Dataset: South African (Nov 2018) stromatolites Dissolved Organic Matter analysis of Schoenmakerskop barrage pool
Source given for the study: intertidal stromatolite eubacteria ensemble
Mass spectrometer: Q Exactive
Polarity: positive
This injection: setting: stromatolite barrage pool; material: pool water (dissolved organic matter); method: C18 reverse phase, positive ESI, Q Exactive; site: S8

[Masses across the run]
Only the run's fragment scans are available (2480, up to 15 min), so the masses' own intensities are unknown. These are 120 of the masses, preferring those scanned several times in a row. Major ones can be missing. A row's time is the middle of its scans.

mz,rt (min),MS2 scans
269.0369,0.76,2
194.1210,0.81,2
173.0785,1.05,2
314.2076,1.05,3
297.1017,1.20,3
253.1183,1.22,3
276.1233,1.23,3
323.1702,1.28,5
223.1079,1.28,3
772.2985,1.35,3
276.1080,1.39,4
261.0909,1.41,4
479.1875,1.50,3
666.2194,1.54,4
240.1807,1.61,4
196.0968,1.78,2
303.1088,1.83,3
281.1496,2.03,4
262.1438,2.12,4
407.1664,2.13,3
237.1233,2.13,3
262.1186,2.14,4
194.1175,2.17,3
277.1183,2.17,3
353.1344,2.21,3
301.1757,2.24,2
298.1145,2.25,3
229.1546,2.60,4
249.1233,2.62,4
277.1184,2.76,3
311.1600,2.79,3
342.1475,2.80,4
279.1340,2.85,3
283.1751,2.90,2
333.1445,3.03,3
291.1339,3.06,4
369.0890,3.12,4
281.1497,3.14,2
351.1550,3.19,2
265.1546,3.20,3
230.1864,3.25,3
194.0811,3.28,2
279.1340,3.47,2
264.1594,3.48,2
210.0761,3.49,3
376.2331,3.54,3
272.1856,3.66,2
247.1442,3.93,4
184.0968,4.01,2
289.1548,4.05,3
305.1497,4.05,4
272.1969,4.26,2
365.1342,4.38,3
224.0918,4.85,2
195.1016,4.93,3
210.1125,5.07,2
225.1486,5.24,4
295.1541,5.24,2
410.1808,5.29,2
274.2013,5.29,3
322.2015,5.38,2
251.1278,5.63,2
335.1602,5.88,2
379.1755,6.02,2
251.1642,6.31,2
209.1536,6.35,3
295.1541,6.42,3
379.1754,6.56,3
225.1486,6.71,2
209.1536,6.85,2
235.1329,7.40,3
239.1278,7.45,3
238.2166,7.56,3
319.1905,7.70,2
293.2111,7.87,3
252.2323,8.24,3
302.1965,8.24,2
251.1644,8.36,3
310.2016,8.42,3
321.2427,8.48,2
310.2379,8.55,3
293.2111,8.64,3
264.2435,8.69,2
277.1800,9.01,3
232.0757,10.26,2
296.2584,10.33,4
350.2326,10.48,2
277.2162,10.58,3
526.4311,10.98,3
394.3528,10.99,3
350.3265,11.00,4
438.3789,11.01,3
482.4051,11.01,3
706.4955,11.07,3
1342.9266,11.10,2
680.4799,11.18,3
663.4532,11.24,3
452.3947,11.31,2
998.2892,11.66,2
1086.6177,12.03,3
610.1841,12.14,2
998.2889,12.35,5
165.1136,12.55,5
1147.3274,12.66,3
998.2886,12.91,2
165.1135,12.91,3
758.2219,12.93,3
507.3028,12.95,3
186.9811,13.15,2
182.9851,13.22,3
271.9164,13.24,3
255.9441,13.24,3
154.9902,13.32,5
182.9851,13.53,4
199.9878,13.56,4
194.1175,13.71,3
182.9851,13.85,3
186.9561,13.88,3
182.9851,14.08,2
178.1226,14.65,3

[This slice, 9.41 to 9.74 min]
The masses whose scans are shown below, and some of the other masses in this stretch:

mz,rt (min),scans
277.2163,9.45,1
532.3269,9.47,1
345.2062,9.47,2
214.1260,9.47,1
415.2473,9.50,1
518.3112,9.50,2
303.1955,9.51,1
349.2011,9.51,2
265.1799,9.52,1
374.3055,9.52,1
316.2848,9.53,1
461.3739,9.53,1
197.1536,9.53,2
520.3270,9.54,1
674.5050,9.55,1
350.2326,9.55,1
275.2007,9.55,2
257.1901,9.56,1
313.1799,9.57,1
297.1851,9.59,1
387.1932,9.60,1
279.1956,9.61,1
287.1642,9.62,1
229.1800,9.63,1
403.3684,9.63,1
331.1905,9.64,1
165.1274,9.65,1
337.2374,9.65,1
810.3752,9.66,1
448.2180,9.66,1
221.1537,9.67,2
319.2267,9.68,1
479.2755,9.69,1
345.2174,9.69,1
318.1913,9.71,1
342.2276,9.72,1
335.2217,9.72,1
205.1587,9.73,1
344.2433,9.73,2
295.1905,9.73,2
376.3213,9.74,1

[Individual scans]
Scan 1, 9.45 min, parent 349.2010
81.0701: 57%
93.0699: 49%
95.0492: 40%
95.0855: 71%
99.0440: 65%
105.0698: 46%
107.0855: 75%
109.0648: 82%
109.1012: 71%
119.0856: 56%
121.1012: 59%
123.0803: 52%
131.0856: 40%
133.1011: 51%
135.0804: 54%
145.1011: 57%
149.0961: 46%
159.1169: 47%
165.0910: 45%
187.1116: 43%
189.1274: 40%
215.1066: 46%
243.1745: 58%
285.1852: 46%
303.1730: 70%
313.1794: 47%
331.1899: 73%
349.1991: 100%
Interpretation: Ion formula C20H29O5+; adduct and structure open.
Assigned peaks: 349.1991 = precursor; 331.1899 = C20H27O4+ (loss of H2O); 313.1794 = C20H25O3+ (loss of 2 H2O); 285.1852 = C19H25O2+ (loss of CH2O2 + H2O); 243.1745 = C17H23O+ (loss of C3H6O4); 215.1066 = C14H15O2+ (loss of C6H14O3); 189.1274 = C13H17O+ (loss of C7H12O4); 187.1116 = C13H15O+ (loss of C7H14O4); 165.0910 = C10H13O2+ (loss of C10H16O3); 159.1169 = C12H15+ (loss of C8H14O5); 149.0961 = C10H13O+; 145.1011 = C11H13+; 135.0804 = C9H11O+; 131.0856 = C10H11+; 123.0803 = C8H11O+; 119.0856 = C9H11+; 109.1012 = C8H13+; 109.0648 = C7H9O+; 107.0855 = C8H11+; 105.0698 = C8H9+; 99.0440 = C5H7O2+; 95.0855 = C7H11+; 95.0492 = C6H7O+; 93.0699 = C7H9+; 81.0701 = C6H9+

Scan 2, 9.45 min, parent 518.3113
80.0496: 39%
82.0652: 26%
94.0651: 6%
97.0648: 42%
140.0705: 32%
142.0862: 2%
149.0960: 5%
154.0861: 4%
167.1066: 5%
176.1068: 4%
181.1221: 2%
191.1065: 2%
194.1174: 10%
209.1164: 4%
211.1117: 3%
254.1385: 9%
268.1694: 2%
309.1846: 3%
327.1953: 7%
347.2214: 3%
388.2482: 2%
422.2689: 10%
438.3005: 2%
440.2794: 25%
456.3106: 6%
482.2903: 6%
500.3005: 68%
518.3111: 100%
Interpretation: Ion formula C29H44NO7+; adduct and structure open.
Assigned peaks: 518.3111 = precursor; 500.3005 = C29H42NO6+ (loss of H2O); 482.2903 = C29H40NO5+ (loss of 2 H2O); 456.3106 = C28H42NO4+ (loss of CH2O3); 440.2794 = C27H38NO4+ (loss of C2H6O3); 422.2689 = C27H36NO3+; 347.2214 = C21H31O4+ (loss of C8H13NO3); 327.1953 = C21H27O3+ (loss of C8H17NO4); 309.1846 = C21H25O2+; 254.1385 = C13H20NO4+; 211.1117 = C15H15O+; 209.1164 = C12H17O3+; 194.1174 = C11H16NO2+; 176.1068 = C11H14NO+; 167.1066 = C10H15O2+; 154.0861 = C8H12NO2+; 149.0960 = C10H13O+; 140.0705 = C7H10NO2+; 97.0648 = C6H9O+; 94.0651 = C6H8N+; 82.0652 = C5H8N+; 80.0496 = C5H6N+

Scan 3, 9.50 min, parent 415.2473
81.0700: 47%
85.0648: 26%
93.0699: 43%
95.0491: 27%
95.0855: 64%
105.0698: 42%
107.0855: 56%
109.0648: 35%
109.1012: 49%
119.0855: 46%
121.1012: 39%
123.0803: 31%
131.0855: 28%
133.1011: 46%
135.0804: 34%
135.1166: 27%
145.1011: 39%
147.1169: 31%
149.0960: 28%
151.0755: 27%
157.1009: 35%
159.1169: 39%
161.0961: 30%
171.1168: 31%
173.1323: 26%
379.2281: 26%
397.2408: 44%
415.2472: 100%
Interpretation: Ion formula probably C18H40O8P+. A better scan would help confirm this.
Assigned peaks: 415.2472 = precursor; 173.1323 = C13H17+; 171.1168 = C13H15+; 161.0961 = C11H13O+; 159.1169 = C12H15+; 157.1009 = C12H13+; 151.0755 = C9H11O2+; 149.0960 = C10H13O+; 147.1169 = C11H15+; 145.1011 = C11H13+; 135.1166 = C10H15+; 135.0804 = C9H11O+; 131.0855 = C10H11+; 123.0803 = C8H11O+; 119.0855 = C9H11+; 109.1012 = C8H13+; 109.0648 = C7H9O+; 107.0855 = C8H11+; 105.0698 = C8H9+; 95.0855 = C7H11+; 95.0491 = C6H7O+; 93.0699 = C7H9+; 85.0648 = C5H9O+; 81.0700 = C6H9+

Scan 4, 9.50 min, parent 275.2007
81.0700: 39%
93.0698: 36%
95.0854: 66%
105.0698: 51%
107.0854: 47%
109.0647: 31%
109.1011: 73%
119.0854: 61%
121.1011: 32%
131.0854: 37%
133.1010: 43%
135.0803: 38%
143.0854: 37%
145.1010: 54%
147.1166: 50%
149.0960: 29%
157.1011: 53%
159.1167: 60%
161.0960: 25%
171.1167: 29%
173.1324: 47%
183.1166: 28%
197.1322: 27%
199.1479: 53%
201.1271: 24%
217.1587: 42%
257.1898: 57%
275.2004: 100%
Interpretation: Ion formula C18H27O2+; adduct and structure open.
Assigned peaks: 275.2004 = precursor; 257.1898 = C18H25O+ (loss of H2O); 217.1587 = C15H21O+ (loss of C3H6O); 201.1271 = C14H17O+ (loss of C4H10O); 199.1479 = C15H19+ (loss of C3H8O2); 197.1322 = C15H17+; 173.1324 = C13H17+ (loss of C5H10O2); 171.1167 = C13H15+ (loss of C5H12O2); 161.0960 = C11H13O+ (loss of C7H14O); 159.1167 = C12H15+ (loss of C6H12O2); 157.1011 = C12H13+ (loss of C6H14O2); 149.0960 = C10H13O+ (loss of C8H14O); 147.1166 = C11H15+ (loss of C7H12O2); 145.1010 = C11H13+ (loss of C7H14O2); 143.0854 = C11H11+ (loss of C7H16O2); 135.0803 = C9H11O+ (loss of C9H16O); 131.0854 = C10H11+ (loss of C8H16O2); 119.0854 = C9H11+ (loss of C9H16O2); 109.1011 = C8H13+ (loss of C10H14O2); 109.0647 = C7H9O+ (loss of C11H18O); 107.0854 = C8H11+ (loss of C10H16O2); 105.0698 = C8H9+ (loss of C10H18O2); 95.0854 = C7H11+ (loss of C11H16O2); 93.0698 = C7H9+ (loss of C11H18O2); 81.0700 = C6H9+ (loss of C12H18O2)

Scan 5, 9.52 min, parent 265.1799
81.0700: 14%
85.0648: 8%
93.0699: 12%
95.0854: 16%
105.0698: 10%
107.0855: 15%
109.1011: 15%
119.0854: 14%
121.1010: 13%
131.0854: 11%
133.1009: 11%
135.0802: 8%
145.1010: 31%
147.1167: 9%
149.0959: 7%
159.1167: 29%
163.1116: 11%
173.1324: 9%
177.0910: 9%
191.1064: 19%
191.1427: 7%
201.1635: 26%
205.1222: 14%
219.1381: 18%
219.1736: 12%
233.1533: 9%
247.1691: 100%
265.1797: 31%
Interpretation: C16H25O3+; most likely C16H24O3 as [M+H]+. No structure assigned.
Assigned peaks: 265.1797 = precursor; 247.1691 = C16H23O2+ (loss of H2O); 233.1533 = C15H21O2+ (loss of CH4O); 219.1736 = C15H23O+ (loss of CH2O2); 219.1381 = C14H19O2+ (loss of C2H6O); 205.1222 = C13H17O2+ (loss of C3H8O); 201.1635 = C15H21+ (loss of CH2O2 + H2O); 191.1427 = C13H19O+ (loss of C3H6O2); 191.1064 = C12H15O2+ (loss of C4H10O); 177.0910 = C11H13O2+ (loss of C5H12O); 173.1324 = C13H17+ (loss of C3H8O3); 163.1116 = C11H15O+ (loss of C5H10O2); 159.1167 = C12H15+ (loss of C4H10O3); 149.0959 = C10H13O+ (loss of C6H12O2); 147.1167 = C11H15+ (loss of C5H10O3); 145.1010 = C11H13+ (loss of C5H12O3); 135.0802 = C9H11O+ (loss of C7H14O2); 131.0854 = C10H11+ (loss of C6H14O3); 119.0854 = C9H11+ (loss of C7H14O3); 109.1011 = C8H13+ (loss of C8H12O3); 107.0855 = C8H11+ (loss of C8H14O3); 105.0698 = C8H9+ (loss of C8H16O3); 95.0854 = C7H11+ (loss of C9H14O3); 93.0699 = C7H9+ (loss of C9H16O3); 85.0648 = C5H9O+ (loss of C11H16O2); 81.0700 = C6H9+ (loss of C10H16O3)

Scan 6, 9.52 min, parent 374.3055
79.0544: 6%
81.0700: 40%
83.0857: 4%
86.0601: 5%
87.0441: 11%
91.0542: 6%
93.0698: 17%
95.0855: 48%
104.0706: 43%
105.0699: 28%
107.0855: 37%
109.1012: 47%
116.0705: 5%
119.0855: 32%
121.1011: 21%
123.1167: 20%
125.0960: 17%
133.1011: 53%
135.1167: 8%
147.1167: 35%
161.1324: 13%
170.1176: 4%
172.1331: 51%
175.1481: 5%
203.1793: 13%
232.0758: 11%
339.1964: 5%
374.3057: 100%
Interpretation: Ion formula probably C24H40NO2+.
Assigned peaks: 374.3057 = precursor; 203.1793 = C15H23+ (loss of C9H17NO2); 175.1481 = C13H19+ (loss of C11H21NO2); 172.1331 = C9H18NO2+; 170.1176 = C9H16NO2+; 161.1324 = C12H17+; 147.1167 = C11H15+; 135.1167 = C10H15+; 125.0960 = C8H13O+; 123.1167 = C9H15+; 119.0855 = C9H11+; 116.0705 = C5H10NO2+; 109.1012 = C8H13+; 107.0855 = C8H11+; 105.0699 = C8H9+; 104.0706 = C4H10NO2+; 95.0855 = C7H11+; 93.0698 = C7H9+; 91.0542 = C7H7+; 87.0441 = C4H7O2+; 86.0601 = C4H8NO+; 83.0857 = C6H11+; 81.0700 = C6H9+; 79.0544 = C6H7+

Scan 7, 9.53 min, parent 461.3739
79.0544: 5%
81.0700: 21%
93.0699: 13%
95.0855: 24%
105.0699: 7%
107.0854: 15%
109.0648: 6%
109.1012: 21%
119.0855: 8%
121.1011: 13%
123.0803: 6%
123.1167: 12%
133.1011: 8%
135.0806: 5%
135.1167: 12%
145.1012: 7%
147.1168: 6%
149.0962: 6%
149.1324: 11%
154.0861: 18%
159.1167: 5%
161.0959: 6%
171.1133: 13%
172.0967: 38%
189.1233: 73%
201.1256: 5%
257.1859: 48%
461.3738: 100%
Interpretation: C28H49N2O3+; most likely C28H48N2O3 as [M+H]+. No structure assigned.
Assigned peaks: 461.3738 = precursor; 257.1859 = C13H25N2O3+; 189.1233 = C8H17N2O3+; 172.0967 = C8H14NO3+; 171.1133 = C8H15N2O2+; 161.0959 = C11H13O+; 159.1167 = C12H15+; 154.0861 = C8H12NO2+; 149.1324 = C11H17+; 149.0962 = C10H13O+; 147.1168 = C11H15+; 145.1012 = C11H13+; 135.1167 = C10H15+; 135.0806 = C9H11O+; 123.1167 = C9H15+; 123.0803 = C8H11O+; 119.0855 = C9H11+; 109.1012 = C8H13+; 109.0648 = C7H9O+; 107.0854 = C8H11+; 105.0699 = C8H9+; 95.0855 = C7H11+; 93.0699 = C7H9+; 81.0700 = C6H9+; 79.0544 = C6H7+

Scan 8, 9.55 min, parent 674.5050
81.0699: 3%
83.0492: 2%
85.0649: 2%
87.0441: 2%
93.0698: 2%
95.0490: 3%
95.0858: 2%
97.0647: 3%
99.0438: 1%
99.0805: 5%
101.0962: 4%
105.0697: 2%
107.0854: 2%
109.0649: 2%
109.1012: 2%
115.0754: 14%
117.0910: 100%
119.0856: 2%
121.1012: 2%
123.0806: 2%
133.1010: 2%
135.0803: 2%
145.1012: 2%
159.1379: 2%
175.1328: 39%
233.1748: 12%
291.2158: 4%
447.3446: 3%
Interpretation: [M+NH4]+ of C33H68O12; best candidate, uncertain: PPG (11), CC(O)COC(C)COC(C)COC(C)COC(C)COC(C)COC(C)COC(C)COC(C)COC(C)COC(C)CO. Likely class: Organooxygen compounds.
Assigned peaks: 233.1748 = C12H25O4+; 175.1328 = C9H19O3+; 117.0910 = C6H13O2+; 115.0754 = C6H11O2+; 101.0962 = C6H13O+; 99.0805 = C6H11O+
Ranked candidates for C33H68O12 [M+NH4]+: PPG (11), CC(O)COC(C)COC(C)COC(C)COC(C)COC(C)COC(C)COC(C)COC(C)COC(C)COC(C)CO: 70%; something else: 30%

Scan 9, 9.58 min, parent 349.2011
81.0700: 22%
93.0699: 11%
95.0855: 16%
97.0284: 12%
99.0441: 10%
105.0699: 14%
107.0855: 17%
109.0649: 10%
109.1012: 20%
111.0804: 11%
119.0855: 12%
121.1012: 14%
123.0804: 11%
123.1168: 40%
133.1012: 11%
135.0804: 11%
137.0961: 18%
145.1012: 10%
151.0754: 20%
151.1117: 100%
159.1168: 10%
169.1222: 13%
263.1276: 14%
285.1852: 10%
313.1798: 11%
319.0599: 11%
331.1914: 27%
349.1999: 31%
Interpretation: Ion formula C20H29O5+; adduct and structure open.
Assigned peaks: 349.1999 = precursor; 331.1914 = C20H27O4+ (loss of H2O); 313.1798 = C20H25O3+ (loss of 2 H2O); 285.1852 = C19H25O2+ (loss of CH2O2 + H2O); 263.1276 = C15H19O4+ (loss of C5H10O); 169.1222 = C10H17O2+ (loss of C10H12O3); 159.1168 = C12H15+ (loss of C8H14O5); 151.1117 = C10H15O+ (loss of C10H14O4); 151.0754 = C9H11O2+ (loss of C11H18O3); 145.1012 = C11H13+; 137.0961 = C9H13O+; 135.0804 = C9H11O+; 123.1168 = C9H15+; 123.0804 = C8H11O+; 119.0855 = C9H11+; 111.0804 = C7H11O+; 109.1012 = C8H13+; 109.0649 = C7H9O+; 107.0855 = C8H11+; 105.0699 = C8H9+; 99.0441 = C5H7O2+; 97.0284 = C5H5O2+; 95.0855 = C7H11+; 93.0699 = C7H9+; 81.0700 = C6H9+

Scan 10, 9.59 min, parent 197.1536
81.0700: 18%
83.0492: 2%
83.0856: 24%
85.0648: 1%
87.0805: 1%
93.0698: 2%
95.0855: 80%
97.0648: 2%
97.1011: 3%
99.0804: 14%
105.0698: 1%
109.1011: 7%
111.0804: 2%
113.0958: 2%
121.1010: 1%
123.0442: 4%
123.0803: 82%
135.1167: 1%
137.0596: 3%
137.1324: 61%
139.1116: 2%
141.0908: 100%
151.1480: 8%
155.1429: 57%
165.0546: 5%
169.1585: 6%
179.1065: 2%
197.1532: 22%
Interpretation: Ion formula C12H21O2+; adduct and structure open.
Assigned peaks: 197.1532 = precursor; 169.1585 = C11H21O+ (loss of CO); 155.1429 = C10H19O+ (loss of C2H2O); 151.1480 = C11H19+ (loss of CH2O2); 141.0908 = C8H13O2+ (loss of C4H8); 137.1324 = C10H17+ (loss of C2H4O2); 123.0803 = C8H11O+ (loss of C4H10O); 109.1011 = C8H13+ (loss of C4H8O2); 99.0804 = C6H11O+ (loss of C6H10O); 95.0855 = C7H11+ (loss of C5H10O2); 83.0856 = C6H11+ (loss of C6H10O2); 81.0700 = C6H9+ (loss of C6H12O2)

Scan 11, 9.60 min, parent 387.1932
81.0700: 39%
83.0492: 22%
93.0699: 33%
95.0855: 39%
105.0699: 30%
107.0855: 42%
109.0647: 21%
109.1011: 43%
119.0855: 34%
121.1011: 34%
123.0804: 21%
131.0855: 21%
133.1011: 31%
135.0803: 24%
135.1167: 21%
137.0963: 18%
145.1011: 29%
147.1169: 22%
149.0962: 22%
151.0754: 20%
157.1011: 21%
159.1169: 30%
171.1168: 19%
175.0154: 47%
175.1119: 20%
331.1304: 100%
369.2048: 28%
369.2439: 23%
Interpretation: Ion formula probably C21H27N2O5+. A better scan would help confirm this.
Assigned peaks: 175.1119 = C12H15O+; 171.1168 = C13H15+; 159.1169 = C12H15+; 157.1011 = C12H13+; 151.0754 = C9H11O2+; 149.0962 = C10H13O+; 147.1169 = C11H15+; 145.1011 = C11H13+; 137.0963 = C9H13O+; 135.1167 = C10H15+; 135.0803 = C9H11O+; 131.0855 = C10H11+; 123.0804 = C8H11O+; 119.0855 = C9H11+; 109.1011 = C8H13+; 109.0647 = C7H9O+; 107.0855 = C8H11+; 105.0699 = C8H9+; 95.0855 = C7H11+; 93.0699 = C7H9+; 83.0492 = C5H7O+; 81.0700 = C6H9+

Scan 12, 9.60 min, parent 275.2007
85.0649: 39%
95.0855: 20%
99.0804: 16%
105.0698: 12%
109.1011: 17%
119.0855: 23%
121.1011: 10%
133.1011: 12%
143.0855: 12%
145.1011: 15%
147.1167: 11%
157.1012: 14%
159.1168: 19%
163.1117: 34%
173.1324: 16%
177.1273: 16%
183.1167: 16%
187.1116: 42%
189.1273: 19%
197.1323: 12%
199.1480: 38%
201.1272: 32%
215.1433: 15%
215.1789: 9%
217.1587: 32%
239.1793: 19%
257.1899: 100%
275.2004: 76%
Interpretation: Ion formula C18H27O2+; adduct and structure open.
Assigned peaks: 275.2004 = precursor; 257.1899 = C18H25O+ (loss of H2O); 239.1793 = C18H23+ (loss of 2 H2O); 217.1587 = C15H21O+ (loss of C3H6O); 215.1789 = C16H23+ (loss of C2H4O2); 215.1433 = C15H19O+ (loss of C3H8O); 201.1272 = C14H17O+ (loss of C4H10O); 199.1480 = C15H19+ (loss of C3H8O2); 197.1323 = C15H17+; 189.1273 = C13H17O+ (loss of C5H10O); 187.1116 = C13H15O+ (loss of C5H12O); 177.1273 = C12H17O+ (loss of C6H10O); 173.1324 = C13H17+ (loss of C5H10O2); 163.1117 = C11H15O+ (loss of C7H12O); 159.1168 = C12H15+ (loss of C6H12O2); 157.1012 = C12H13+ (loss of C6H14O2); 147.1167 = C11H15+ (loss of C7H12O2); 145.1011 = C11H13+ (loss of C7H14O2); 143.0855 = C11H11+ (loss of C7H16O2); 119.0855 = C9H11+ (loss of C9H16O2); 109.1011 = C8H13+ (loss of C10H14O2); 105.0698 = C8H9+ (loss of C10H18O2); 99.0804 = C6H11O+ (loss of C12H16O); 95.0855 = C7H11+ (loss of C11H16O2); 85.0649 = C5H9O+ (loss of C13H18O)

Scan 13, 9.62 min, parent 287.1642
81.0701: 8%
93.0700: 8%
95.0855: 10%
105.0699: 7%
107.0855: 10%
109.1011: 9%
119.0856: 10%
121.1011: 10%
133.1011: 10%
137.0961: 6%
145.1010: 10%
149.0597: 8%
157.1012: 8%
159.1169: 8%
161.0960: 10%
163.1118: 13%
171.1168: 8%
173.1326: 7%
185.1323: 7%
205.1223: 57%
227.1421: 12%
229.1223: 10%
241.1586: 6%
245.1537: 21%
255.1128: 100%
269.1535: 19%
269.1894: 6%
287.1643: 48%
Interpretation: Ion formula C18H23O3+; adduct and structure open.
Assigned peaks: 287.1643 = precursor; 269.1535 = C18H21O2+ (loss of H2O); 245.1537 = C16H21O2+ (loss of C2H2O); 241.1586 = C17H21O+ (loss of CH2O2); 229.1223 = C15H17O2+ (loss of C3H6O); 227.1421 = C16H19O+ (loss of C2H4O2); 205.1223 = C13H17O2+ (loss of C5H6O); 185.1323 = C14H17+ (loss of C4H6O3); 173.1326 = C13H17+ (loss of C5H6O3); 171.1168 = C13H15+ (loss of C5H8O3); 163.1118 = C11H15O+ (loss of C7H8O2); 161.0960 = C11H13O+ (loss of C7H10O2); 159.1169 = C12H15+ (loss of C6H8O3); 157.1012 = C12H13+ (loss of C6H10O3); 149.0597 = C9H9O2+ (loss of C9H14O); 145.1010 = C11H13+ (loss of C7H10O3); 137.0961 = C9H13O+ (loss of C9H10O2); 119.0856 = C9H11+ (loss of C9H12O3); 109.1011 = C8H13+ (loss of C10H10O3); 107.0855 = C8H11+ (loss of C10H12O3); 105.0699 = C8H9+ (loss of C10H14O3); 95.0855 = C7H11+ (loss of C11H12O3); 93.0700 = C7H9+ (loss of C11H14O3); 81.0701 = C6H9+

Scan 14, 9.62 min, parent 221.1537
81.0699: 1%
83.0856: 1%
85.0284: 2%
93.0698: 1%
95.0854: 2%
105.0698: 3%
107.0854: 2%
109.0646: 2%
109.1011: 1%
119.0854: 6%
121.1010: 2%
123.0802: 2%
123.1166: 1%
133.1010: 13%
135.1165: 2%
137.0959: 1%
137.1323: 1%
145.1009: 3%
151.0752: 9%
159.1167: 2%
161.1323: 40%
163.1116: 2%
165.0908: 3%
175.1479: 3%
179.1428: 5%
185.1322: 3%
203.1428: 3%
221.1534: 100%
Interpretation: Ion formula C14H21O2+; adduct and structure open.
Assigned peaks: 221.1534 = precursor; 203.1428 = C14H19O+ (loss of H2O); 185.1322 = C14H17+ (loss of 2 H2O); 179.1428 = C12H19O+ (loss of C2H2O); 175.1479 = C13H19+ (loss of CH2O2); 165.0908 = C10H13O2+ (loss of C4H8); 163.1116 = C11H15O+ (loss of C3H6O); 161.1323 = C12H17+ (loss of C2H4O2); 151.0752 = C9H11O2+ (loss of C5H10); 145.1009 = C11H13+ (loss of C3H8O2); 135.1165 = C10H15+ (loss of C4H6O2); 123.0802 = C8H11O+ (loss of C6H10O); 119.0854 = C9H11+ (loss of C5H10O2); 109.0646 = C7H9O+ (loss of C7H12O); 105.0698 = C8H9+ (loss of C6H12O2); 95.0854 = C7H11+ (loss of C7H10O2); 85.0284 = C4H5O2+ (loss of C10H16)

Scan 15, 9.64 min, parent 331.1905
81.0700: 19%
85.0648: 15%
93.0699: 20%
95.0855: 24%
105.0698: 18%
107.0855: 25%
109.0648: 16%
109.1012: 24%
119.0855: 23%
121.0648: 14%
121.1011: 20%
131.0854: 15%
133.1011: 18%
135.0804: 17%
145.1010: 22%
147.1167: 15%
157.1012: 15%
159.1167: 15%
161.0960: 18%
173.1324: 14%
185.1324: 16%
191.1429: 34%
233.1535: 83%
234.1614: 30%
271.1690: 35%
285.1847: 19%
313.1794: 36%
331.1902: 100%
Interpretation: Ion formula C20H27O4+; adduct and structure open.
Assigned peaks: 331.1902 = precursor; 313.1794 = C20H25O3+ (loss of H2O); 285.1847 = C19H25O2+ (loss of CH2O2); 271.1690 = C18H23O2+ (loss of C2H4O2); 234.1614 = C15H22O2+•; 233.1535 = C15H21O2+ (loss of C5H6O2); 191.1429 = C13H19O+ (loss of C7H8O3); 185.1324 = C14H17+ (loss of C6H10O4); 173.1324 = C13H17+ (loss of C7H10O4); 161.0960 = C11H13O+ (loss of C9H14O3); 159.1167 = C12H15+ (loss of C8H12O4); 157.1012 = C12H13+ (loss of C8H14O4); 147.1167 = C11H15+ (loss of C9H12O4); 145.1010 = C11H13+ (loss of C9H14O4); 135.0804 = C9H11O+ (loss of C11H16O3); 131.0854 = C10H11+; 121.0648 = C8H9O+; 119.0855 = C9H11+; 109.1012 = C8H13+; 109.0648 = C7H9O+; 107.0855 = C8H11+; 105.0698 = C8H9+; 95.0855 = C7H11+; 93.0699 = C7H9+; 85.0648 = C5H9O+; 81.0700 = C6H9+

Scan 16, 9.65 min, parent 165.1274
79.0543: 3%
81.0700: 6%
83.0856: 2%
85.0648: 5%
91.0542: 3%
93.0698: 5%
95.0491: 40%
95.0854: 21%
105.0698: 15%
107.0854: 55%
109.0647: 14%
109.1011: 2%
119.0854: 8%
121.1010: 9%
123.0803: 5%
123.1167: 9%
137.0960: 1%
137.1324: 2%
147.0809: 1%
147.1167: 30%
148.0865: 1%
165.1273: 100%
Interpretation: Ion formula C11H17O+; adduct and structure open.
Assigned peaks: 165.1273 = precursor; 147.1167 = C11H15+ (loss of H2O); 123.1167 = C9H15+ (loss of C2H2O); 123.0803 = C8H11O+ (loss of C3H6); 119.0854 = C9H11+ (loss of C2H6O); 109.0647 = C7H9O+ (loss of C4H8); 107.0854 = C8H11+ (loss of C3H6O); 105.0698 = C8H9+ (loss of C3H8O); 95.0854 = C7H11+ (loss of C4H6O); 95.0491 = C6H7O+ (loss of C5H10); 93.0698 = C7H9+ (loss of C4H8O); 91.0542 = C7H7+ (loss of C4H10O); 85.0648 = C5H9O+ (loss of C6H8); 81.0700 = C6H9+ (loss of C5H8O); 79.0543 = C6H7+ (loss of C5H10O)

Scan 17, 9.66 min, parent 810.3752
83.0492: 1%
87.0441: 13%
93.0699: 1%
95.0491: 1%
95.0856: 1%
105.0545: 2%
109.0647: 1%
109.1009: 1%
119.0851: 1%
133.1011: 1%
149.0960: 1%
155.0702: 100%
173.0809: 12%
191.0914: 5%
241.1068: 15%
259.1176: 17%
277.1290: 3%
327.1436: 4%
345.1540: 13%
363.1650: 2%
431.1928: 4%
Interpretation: [M+NH4]+ of C36H56O19, probably CC(O)CC(=O)OC(C)CC(=O)OC(C)CC(=O)OC(C)CC(=O)OC(C)CC(=O)OC(C)CC(=O)OC(C)CC(=O)OC(C)CC(=O)OC(C)CC(=O)O. Likely class: Carboxylic acids and derivatives.
Assigned peaks: 345.1540 = C16H25O8+; 259.1176 = C12H19O6+; 241.1068 = C12H17O5+; 191.0914 = C8H15O5+; 173.0809 = C8H13O4+; 155.0702 = C8H11O3+; 87.0441 = C4H7O2+
Ranked candidates for C36H56O19 [M+NH4]+: CC(O)CC(=O)OC(C)CC(=O)OC(C)CC(=O)OC(C)CC(=O)OC(C)CC(=O)OC(C)CC(=O)OC(C)CC(=O)OC(C)CC(=O)OC(C)CC(=O)O: 75%; something else: 25%

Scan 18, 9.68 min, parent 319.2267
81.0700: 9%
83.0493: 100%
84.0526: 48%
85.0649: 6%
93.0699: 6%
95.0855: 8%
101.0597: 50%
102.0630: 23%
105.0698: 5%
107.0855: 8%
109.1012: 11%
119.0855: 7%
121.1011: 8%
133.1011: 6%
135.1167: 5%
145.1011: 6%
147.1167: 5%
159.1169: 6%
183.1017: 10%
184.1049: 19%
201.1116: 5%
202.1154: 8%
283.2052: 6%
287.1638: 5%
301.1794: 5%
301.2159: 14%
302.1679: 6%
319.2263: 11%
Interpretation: C20H31O3+; most likely C20H30O3 as [M+H]+. No structure assigned.
Assigned peaks: 319.2263 = precursor; 301.2159 = C20H29O2+ (loss of H2O); 283.2052 = C20H27O+ (loss of 2 H2O); 183.1017 = C10H15O3+ (loss of C10H16); 159.1169 = C12H15+ (loss of C8H16O3); 147.1167 = C11H15+ (loss of C9H16O3); 145.1011 = C11H13+ (loss of C9H18O3); 135.1167 = C10H15+ (loss of C10H16O3); 119.0855 = C9H11+; 109.1012 = C8H13+; 107.0855 = C8H11+; 105.0698 = C8H9+; 101.0597 = C5H9O2+; 95.0855 = C7H11+; 93.0699 = C7H9+; 85.0649 = C5H9O+; 83.0493 = C5H7O+; 81.0700 = C6H9+

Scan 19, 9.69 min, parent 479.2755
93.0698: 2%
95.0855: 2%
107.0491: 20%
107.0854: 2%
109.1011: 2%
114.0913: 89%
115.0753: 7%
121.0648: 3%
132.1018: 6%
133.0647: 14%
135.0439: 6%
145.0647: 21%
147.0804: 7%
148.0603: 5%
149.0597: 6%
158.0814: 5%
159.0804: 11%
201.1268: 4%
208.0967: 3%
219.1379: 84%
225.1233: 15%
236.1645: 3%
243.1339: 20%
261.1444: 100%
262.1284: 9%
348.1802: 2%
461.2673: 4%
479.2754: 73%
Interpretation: C25H39N2O7+; most likely C25H38N2O7 as [M+H]+. No structure assigned.
Assigned peaks: 479.2754 = precursor; 262.1284 = C11H20NO6+; 261.1444 = C11H21N2O5+; 243.1339 = C11H19N2O4+; 225.1233 = C11H17N2O3+; 219.1379 = C14H19O2+; 159.0804 = C11H11O+; 158.0814 = C7H12NO3+; 149.0597 = C9H9O2+; 148.0603 = C5H10NO4+; 147.0804 = C10H11O+; 145.0647 = C10H9O+; 135.0439 = C8H7O2+; 133.0647 = C9H9O+; 132.1018 = C6H14NO2+; 115.0753 = C6H11O2+; 114.0913 = C6H12NO+; 107.0491 = C7H7O+

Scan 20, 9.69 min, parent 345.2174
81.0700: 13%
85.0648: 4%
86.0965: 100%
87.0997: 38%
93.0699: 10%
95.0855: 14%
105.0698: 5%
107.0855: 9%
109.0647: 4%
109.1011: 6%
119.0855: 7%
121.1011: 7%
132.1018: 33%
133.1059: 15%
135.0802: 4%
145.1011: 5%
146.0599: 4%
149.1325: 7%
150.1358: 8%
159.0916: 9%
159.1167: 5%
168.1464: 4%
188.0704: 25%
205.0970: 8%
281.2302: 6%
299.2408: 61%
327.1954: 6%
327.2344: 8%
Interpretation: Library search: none. Formula: undetermined. Low-mass fragments fit 159.1167 C12H15+, 159.0916 C10H11N2+, 149.1325 C11H17+, 145.1011 C11H13+, 132.1018 C6H14NO2+, 119.0855 C9H11+, 109.1011 C8H13+, 107.0855 C8H11+, 105.0698 C8H9+, 95.0855 C7H11+, 93.0699 C7H9+, 86.0965 C5H12N+, 81.0700 C6H9+.

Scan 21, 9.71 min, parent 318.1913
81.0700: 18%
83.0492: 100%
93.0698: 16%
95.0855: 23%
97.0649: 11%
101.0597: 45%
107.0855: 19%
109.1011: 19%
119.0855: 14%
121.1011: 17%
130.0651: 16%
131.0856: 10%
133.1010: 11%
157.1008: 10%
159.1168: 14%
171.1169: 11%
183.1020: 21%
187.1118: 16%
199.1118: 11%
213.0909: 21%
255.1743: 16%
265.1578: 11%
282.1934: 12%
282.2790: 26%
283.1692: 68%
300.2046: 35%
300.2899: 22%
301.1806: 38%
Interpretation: C15H28NO6+; most likely C15H24O6 as [M+NH4]+. No structure assigned. A better scan would help confirm this.
Assigned peaks: 199.1118 = C14H15O+; 187.1118 = C13H15O+; 183.1020 = C10H15O3+ (loss of C5H13NO3); 171.1169 = C13H15+; 159.1168 = C12H15+; 157.1008 = C12H13+; 131.0856 = C10H11+; 119.0855 = C9H11+; 109.1011 = C8H13+; 107.0855 = C8H11+; 101.0597 = C5H9O2+; 97.0649 = C6H9O+; 95.0855 = C7H11+; 93.0698 = C7H9+; 83.0492 = C5H7O+; 81.0700 = C6H9+

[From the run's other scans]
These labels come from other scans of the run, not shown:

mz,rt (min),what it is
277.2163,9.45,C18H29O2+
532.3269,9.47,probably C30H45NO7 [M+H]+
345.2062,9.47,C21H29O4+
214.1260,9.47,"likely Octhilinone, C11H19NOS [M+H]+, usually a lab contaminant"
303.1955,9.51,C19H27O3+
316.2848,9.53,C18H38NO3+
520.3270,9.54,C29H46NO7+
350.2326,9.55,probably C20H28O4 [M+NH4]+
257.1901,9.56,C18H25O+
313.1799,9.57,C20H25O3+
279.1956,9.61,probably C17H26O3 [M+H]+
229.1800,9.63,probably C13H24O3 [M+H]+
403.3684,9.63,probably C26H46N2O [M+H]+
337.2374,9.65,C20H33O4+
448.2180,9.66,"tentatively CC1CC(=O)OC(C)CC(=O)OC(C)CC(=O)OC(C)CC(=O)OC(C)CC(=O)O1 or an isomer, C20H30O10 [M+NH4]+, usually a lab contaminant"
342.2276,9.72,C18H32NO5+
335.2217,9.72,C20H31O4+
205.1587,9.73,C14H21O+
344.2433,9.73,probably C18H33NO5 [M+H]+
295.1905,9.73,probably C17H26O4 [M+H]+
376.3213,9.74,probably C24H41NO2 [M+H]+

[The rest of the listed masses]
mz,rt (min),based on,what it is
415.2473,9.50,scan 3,tentatively C18H40O8P+
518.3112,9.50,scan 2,C29H44NO7+
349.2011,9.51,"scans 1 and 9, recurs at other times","C20H29O5+ (perhaps background, or a peak's tail)"
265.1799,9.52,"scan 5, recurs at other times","probably C16H24O3 [M+H]+ (perhaps background, or a peak's tail)"
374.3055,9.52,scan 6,tentatively C24H40NO2+
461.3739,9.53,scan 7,probably C28H48N2O3 [M+H]+
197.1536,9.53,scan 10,C12H21O2+
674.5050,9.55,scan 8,"tentatively PPG (11), C33H68O12 [M+NH4]+, usually a lab contaminant"
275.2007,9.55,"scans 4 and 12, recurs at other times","C18H27O2+ (perhaps background, or a peak's tail)"
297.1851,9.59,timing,probably [M+H-2H2O]+ of the molecule that gives 350.2326 (C20H28O4)
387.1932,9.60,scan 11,tentatively C21H27N2O5+
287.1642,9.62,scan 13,C18H23O3+
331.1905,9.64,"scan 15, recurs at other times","C20H27O4+ (perhaps background, or a peak's tail)"
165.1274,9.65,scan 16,C11H17O+
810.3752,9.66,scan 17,"likely CC(O)CC(=O)OC(C)CC(=O)OC(C)CC(=O)OC(C)CC(=O)OC(C)CC(=O)OC(C)CC(=O)OC(C)CC(=O)OC(C)CC(=O)OC(C)CC(=O)O, C36H56O19 [M+NH4]+, usually a lab contaminant"
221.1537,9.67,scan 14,C14H21O2+
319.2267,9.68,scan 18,probably C20H30O3 [M+H]+
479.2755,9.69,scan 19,probably C25H38N2O7 [M+H]+
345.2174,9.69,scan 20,unassigned
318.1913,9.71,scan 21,probably C15H24O6 [M+NH4]+

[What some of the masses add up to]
- At 9.55 min, 2 masses probably come from one molecule, C20H28O4: 350.2326 [M+NH4]+ and 297.1851 [M+H-2H2O]+.